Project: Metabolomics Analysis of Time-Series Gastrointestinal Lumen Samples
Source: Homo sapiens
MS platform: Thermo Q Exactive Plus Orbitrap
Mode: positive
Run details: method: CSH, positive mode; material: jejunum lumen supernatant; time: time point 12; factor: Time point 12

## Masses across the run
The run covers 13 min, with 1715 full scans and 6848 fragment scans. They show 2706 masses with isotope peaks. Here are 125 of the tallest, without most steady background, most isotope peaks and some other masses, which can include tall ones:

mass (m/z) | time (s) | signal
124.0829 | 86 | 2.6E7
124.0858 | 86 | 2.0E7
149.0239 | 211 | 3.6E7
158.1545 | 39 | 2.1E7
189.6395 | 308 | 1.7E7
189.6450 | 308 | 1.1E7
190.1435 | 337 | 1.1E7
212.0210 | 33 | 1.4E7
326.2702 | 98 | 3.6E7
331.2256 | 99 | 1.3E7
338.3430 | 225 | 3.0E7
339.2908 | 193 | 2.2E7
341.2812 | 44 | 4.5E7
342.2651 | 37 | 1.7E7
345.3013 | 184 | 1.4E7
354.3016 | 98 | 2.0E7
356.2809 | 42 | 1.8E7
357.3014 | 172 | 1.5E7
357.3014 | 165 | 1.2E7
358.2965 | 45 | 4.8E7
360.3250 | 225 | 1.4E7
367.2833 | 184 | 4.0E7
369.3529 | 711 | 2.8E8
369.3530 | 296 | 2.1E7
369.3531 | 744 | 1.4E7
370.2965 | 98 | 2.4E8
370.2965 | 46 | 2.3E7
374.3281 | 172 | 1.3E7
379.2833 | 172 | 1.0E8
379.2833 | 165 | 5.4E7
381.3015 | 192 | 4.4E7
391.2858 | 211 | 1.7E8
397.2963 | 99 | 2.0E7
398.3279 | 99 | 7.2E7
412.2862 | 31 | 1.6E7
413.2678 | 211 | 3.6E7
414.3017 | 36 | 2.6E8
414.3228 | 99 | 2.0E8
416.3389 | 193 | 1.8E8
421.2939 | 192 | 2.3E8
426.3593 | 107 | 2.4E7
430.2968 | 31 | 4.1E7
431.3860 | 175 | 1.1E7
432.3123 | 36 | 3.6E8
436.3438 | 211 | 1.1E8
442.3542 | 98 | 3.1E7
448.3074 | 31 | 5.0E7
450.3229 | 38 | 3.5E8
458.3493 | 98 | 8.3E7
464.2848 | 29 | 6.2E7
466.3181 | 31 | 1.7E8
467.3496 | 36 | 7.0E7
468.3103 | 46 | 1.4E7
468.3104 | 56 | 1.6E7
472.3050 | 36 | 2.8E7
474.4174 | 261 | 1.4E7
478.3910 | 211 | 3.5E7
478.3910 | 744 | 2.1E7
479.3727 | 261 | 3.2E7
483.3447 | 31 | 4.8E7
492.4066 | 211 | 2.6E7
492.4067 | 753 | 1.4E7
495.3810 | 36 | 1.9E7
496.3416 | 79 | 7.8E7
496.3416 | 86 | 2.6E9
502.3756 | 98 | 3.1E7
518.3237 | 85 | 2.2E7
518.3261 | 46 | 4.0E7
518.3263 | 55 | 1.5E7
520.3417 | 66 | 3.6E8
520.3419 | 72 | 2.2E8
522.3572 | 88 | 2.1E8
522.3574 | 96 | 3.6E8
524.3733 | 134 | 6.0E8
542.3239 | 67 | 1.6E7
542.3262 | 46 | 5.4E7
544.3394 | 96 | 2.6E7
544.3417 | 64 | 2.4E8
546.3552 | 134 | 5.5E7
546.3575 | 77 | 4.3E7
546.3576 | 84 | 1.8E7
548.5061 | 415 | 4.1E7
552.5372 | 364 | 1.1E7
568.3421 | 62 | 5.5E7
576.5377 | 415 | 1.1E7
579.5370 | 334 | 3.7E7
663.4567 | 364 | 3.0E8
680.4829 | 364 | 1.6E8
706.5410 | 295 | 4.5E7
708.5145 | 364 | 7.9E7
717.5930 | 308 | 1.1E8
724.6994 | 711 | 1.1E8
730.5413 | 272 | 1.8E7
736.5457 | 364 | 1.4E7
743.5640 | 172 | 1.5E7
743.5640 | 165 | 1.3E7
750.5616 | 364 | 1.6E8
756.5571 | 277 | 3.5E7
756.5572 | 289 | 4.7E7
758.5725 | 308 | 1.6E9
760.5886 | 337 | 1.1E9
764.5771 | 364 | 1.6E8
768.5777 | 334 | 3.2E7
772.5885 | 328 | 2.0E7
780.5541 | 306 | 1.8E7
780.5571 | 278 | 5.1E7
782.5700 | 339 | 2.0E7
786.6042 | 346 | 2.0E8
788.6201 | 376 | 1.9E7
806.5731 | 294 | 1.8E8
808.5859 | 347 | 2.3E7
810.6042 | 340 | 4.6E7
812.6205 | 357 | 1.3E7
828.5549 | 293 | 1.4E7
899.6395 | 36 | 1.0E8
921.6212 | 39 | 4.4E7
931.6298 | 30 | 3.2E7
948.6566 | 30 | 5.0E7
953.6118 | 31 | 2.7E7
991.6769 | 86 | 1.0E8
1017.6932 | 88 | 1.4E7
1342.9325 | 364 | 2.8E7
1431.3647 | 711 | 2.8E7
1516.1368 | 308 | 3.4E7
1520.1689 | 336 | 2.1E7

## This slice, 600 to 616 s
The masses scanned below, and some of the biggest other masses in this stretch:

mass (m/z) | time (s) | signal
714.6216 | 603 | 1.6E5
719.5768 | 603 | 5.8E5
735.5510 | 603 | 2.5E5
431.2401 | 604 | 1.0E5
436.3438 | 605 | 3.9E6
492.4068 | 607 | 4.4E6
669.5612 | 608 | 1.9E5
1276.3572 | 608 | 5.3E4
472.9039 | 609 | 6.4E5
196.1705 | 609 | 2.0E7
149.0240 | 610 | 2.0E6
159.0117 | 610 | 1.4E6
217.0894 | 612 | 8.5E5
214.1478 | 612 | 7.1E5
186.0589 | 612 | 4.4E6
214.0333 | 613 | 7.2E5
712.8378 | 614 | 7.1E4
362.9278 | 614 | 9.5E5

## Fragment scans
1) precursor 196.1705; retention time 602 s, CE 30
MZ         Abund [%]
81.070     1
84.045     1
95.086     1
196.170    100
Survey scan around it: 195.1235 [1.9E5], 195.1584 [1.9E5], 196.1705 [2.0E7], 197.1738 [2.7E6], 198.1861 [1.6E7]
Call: Composition C12H22NO+; not identified further.
Assigned peaks:
  81.070: C6H9+ (C6H13NO lost)
  84.045: C4H6NO+ (C8H16 lost)
  95.086: C7H11+ (C5H11NO lost)
  196.170: C12H22NO+ (precursor)

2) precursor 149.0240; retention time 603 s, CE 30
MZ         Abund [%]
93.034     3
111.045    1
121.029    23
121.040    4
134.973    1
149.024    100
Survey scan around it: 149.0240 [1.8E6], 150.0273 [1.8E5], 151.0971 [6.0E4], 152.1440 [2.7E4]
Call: Composition C8H5O3+; not identified further. May be an in-source fragment.
Assigned peaks:
  93.034: C6H5O+ (C2O2 lost)
  121.029: C7H5O2+ (CO lost)
  149.024: C8H5O3+ (precursor)

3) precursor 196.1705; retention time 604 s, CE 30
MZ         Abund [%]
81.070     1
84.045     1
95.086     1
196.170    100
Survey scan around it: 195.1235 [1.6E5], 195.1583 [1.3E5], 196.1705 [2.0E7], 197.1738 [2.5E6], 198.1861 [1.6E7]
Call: Composition C12H22NO+; not identified further.
Assigned peaks:
  81.070: C6H9+ (C6H13NO lost)
  84.045: C4H6NO+ (C8H16 lost)
  95.086: C7H11+ (C5H11NO lost)
  196.170: C12H22NO+ (precursor)

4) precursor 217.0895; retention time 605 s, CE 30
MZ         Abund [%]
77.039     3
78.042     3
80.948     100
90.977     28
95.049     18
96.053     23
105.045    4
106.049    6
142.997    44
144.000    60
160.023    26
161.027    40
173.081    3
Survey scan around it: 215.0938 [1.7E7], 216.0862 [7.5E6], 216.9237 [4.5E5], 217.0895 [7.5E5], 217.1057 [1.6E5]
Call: Neutral losses: C4H8 to 161.027. Fragments with one fitting formula: 95.049 C6H7O+.

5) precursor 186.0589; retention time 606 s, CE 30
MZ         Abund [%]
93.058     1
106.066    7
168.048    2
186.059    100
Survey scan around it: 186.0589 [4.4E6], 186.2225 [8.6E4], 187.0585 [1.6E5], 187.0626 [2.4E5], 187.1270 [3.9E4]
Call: Ion formula probably C8H12NO2S+. This spectrum alone may not be enough to confirm it.
Assigned peaks:
  93.058: C6H7N+•
  106.066: C7H8N+ (CH4O2S lost)
  168.048: C8H10NOS+ (H2O lost)
  186.059: C8H12NO2S+ (precursor)

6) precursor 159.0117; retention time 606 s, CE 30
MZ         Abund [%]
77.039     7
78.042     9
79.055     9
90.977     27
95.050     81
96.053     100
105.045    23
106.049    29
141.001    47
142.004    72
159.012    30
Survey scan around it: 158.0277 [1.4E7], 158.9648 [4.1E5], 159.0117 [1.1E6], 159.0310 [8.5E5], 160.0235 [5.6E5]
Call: Composition C6H7O3S+; not identified further. Much of the strong signal is not assigned to this ion. The spectrum may be mixed.

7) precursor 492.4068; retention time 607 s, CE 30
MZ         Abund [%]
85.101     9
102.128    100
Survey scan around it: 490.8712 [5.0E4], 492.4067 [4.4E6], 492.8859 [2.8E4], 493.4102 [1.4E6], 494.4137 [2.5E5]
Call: Ion formula probably C30H54NO4+.
Assigned peaks:
  85.101: C6H13+
  102.128: C6H16N+

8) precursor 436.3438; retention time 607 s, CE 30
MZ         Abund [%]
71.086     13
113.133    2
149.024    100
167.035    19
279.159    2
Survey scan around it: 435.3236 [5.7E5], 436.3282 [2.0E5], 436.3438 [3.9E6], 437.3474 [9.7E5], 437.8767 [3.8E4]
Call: C26H46NO4+; most likely C26H42O4 as [M+NH4]+. No structure assigned. Class: Benzene and substituted derivatives.
Assigned peaks:
  71.086: C5H11+
  149.024: C8H5O3+
  167.035: C8H7O4+
Possible structures for C26H42O4 [M+NH4]+ (probability):
  Dinonyl phthalate, CCCCCCCCCOC(=O)c1ccccc1C(=O)OCCCCCCCCC: 0.11
  Octyl decyl phthalate, CCCCCCCCCCOC(=O)c1ccccc1C(=O)OCCCCCCCC: 0.05
  1-O-heptyl 2-O-undecyl benzene-1,2-dicarboxylate, CCCCCCCCCCCOC(=O)c1ccccc1C(=O)OCCCCCCC: 0.04
  bis(2-ethylheptyl) benzene-1,2-dicarboxylate, CCCCCC(CC)COC(=O)c1ccccc1C(=O)OCC(CC)CCCCC: 0.03
  other: 0.77

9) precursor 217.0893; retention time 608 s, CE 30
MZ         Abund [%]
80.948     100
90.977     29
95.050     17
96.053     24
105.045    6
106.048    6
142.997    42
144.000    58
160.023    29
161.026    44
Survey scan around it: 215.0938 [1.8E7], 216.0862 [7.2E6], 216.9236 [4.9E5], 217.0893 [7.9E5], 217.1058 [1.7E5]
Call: Neutral losses: C4H8 to 161.026. Fragments with one fitting formula: 95.050 C6H7O+.

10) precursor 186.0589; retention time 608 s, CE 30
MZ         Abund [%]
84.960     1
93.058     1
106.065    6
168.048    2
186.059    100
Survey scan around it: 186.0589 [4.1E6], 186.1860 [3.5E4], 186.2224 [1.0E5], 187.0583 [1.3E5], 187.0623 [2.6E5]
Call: Ion formula probably C8H12NO2S+. This spectrum alone may not be enough to confirm it.
Assigned peaks:
  93.058: C6H7N+•
  106.065: C7H8N+ (CH4O2S lost)
  168.048: C8H10NOS+ (H2O lost)
  186.059: C8H12NO2S+ (precursor)

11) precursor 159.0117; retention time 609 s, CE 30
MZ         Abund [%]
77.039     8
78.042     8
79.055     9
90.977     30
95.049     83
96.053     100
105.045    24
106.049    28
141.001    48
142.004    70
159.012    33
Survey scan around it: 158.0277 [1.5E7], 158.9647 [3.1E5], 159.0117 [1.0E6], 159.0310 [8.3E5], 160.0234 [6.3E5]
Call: Composition C6H7O3S+; not identified further. Much of the strong signal is not assigned to this ion. The spectrum may be mixed.

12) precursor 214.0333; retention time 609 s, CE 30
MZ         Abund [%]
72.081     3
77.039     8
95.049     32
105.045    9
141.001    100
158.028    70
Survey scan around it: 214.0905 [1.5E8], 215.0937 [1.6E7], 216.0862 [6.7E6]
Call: Not annotated. The spectrum may be mixed.

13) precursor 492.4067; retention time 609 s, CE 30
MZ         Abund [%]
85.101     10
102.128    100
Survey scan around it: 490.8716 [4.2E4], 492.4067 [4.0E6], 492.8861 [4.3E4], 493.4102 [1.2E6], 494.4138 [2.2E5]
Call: Ion formula probably C30H54NO4+.
Assigned peaks:
  85.101: C6H13+

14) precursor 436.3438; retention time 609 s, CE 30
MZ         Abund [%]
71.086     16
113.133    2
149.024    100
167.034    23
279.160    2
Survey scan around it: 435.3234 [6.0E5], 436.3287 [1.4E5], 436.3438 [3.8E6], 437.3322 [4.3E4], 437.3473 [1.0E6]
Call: C26H46NO4+; most likely C26H42O4 as [M+NH4]+. No structure assigned. Class: Benzene and substituted derivatives.
Assigned peaks:
  71.086: C5H11+
  149.024: C8H5O3+
  167.034: C8H7O4+
Possible structures for C26H42O4 [M+NH4]+ (probability):
  Dinonyl phthalate, CCCCCCCCCOC(=O)c1ccccc1C(=O)OCCCCCCCCC: 0.11
  Octyl decyl phthalate, CCCCCCCCCCOC(=O)c1ccccc1C(=O)OCCCCCCCC: 0.05
  1-O-heptyl 2-O-undecyl benzene-1,2-dicarboxylate, CCCCCCCCCCCOC(=O)c1ccccc1C(=O)OCCCCCCC: 0.04
  bis(2-ethylheptyl) benzene-1,2-dicarboxylate, CCCCCC(CC)COC(=O)c1ccccc1C(=O)OCC(CC)CCCCC: 0.03
  other: 0.77

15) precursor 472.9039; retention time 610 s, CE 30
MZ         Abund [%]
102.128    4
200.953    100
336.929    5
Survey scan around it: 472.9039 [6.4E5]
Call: Reads as inorganic or metal-containing ion. This scan alone may not settle the call.

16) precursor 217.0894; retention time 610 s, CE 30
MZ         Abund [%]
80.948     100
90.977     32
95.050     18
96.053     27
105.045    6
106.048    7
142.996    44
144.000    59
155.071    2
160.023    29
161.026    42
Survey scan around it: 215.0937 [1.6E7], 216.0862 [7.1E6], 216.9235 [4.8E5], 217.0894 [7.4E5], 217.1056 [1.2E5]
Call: Neutral losses: C4H8 to 161.026. Fragments with one fitting formula: 95.050 C6H7O+.

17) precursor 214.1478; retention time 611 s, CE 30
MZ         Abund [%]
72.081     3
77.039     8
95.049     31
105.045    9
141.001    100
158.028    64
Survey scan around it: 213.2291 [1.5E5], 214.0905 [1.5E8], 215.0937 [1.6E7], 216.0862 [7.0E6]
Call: No confident match or formula. The spectrum may be mixed.

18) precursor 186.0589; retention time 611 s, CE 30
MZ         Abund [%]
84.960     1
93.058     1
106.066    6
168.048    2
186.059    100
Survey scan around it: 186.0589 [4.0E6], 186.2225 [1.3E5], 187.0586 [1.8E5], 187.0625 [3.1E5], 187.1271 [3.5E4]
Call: Ion formula probably C8H12NO2S+. This spectrum alone may not be enough to confirm it.
Assigned peaks:
  93.058: C6H7N+•
  106.066: C7H8N+ (CH4O2S lost)
  168.048: C8H10NOS+ (H2O lost)
  186.059: C8H12NO2S+ (precursor)

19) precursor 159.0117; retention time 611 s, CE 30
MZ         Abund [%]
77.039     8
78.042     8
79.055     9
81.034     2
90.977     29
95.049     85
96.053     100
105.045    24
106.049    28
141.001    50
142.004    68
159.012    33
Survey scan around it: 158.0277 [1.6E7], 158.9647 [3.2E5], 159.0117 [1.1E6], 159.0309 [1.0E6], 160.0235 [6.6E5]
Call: Composition C6H7O3S+; not identified further. Much of the strong signal is not assigned to this ion. The spectrum may be mixed.

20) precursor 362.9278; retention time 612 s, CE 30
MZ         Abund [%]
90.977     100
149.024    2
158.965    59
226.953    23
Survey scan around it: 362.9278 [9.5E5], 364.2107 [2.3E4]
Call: Reads as salt cluster ion.

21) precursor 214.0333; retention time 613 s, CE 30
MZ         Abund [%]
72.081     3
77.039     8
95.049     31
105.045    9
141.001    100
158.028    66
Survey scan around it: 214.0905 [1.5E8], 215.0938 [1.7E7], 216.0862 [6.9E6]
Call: Not annotated. The spectrum may be mixed.

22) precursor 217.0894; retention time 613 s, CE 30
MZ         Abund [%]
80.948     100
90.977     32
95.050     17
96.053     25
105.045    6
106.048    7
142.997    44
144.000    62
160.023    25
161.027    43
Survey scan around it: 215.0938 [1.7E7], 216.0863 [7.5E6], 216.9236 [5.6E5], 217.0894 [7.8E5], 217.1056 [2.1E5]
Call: Neutral losses: C4H8 to 161.027. Fragments with one fitting formula: 95.050 C6H7O+. The spectrum may be mixed.

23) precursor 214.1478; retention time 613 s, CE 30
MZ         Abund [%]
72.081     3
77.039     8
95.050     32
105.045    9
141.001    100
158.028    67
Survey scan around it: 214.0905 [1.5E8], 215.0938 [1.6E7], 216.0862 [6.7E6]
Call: Unassigned. The spectrum may be mixed.

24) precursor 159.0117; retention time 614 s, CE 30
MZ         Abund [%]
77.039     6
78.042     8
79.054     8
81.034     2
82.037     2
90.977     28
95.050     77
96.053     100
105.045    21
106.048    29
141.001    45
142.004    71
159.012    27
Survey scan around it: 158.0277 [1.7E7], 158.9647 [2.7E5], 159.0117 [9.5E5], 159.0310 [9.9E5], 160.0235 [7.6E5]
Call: Composition C6H7O3S+; not identified further. Much of the strong signal is not assigned to this ion. The spectrum may be mixed.

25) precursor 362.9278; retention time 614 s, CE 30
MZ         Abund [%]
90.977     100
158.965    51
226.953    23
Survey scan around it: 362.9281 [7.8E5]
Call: Reads as salt cluster ion.

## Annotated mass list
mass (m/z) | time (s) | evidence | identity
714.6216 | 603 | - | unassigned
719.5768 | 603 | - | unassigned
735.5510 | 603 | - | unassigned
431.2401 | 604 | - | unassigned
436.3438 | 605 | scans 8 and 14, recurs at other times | probably C26H42O4 [M+NH4]+ (perhaps background, or a peak's tail)
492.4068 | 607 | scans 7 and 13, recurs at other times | tentatively C30H54NO4+ (perhaps background, or a peak's tail)
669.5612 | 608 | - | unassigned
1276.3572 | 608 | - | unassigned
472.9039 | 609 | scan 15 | probably an inorganic or metal-containing ion
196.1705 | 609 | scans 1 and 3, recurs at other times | C12H22NO+ (perhaps background, or a peak's tail)
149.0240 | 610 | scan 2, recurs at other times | C8H5O3+ (perhaps background, or a peak's tail)
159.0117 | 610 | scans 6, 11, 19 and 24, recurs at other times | probably C6H7O3S+ (the spectrum may be mixed) (perhaps background, or a peak's tail)
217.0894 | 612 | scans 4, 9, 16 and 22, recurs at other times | unassigned (perhaps background, or a peak's tail)
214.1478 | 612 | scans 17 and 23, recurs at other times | unassigned (perhaps background, or a peak's tail)
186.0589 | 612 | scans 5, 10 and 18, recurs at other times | tentatively C8H12NO2S+ (perhaps background, or a peak's tail)
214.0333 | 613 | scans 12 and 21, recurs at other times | unassigned (perhaps background, or a peak's tail)
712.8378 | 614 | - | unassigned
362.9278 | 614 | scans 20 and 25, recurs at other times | probably a salt cluster ion (perhaps background, or a peak's tail)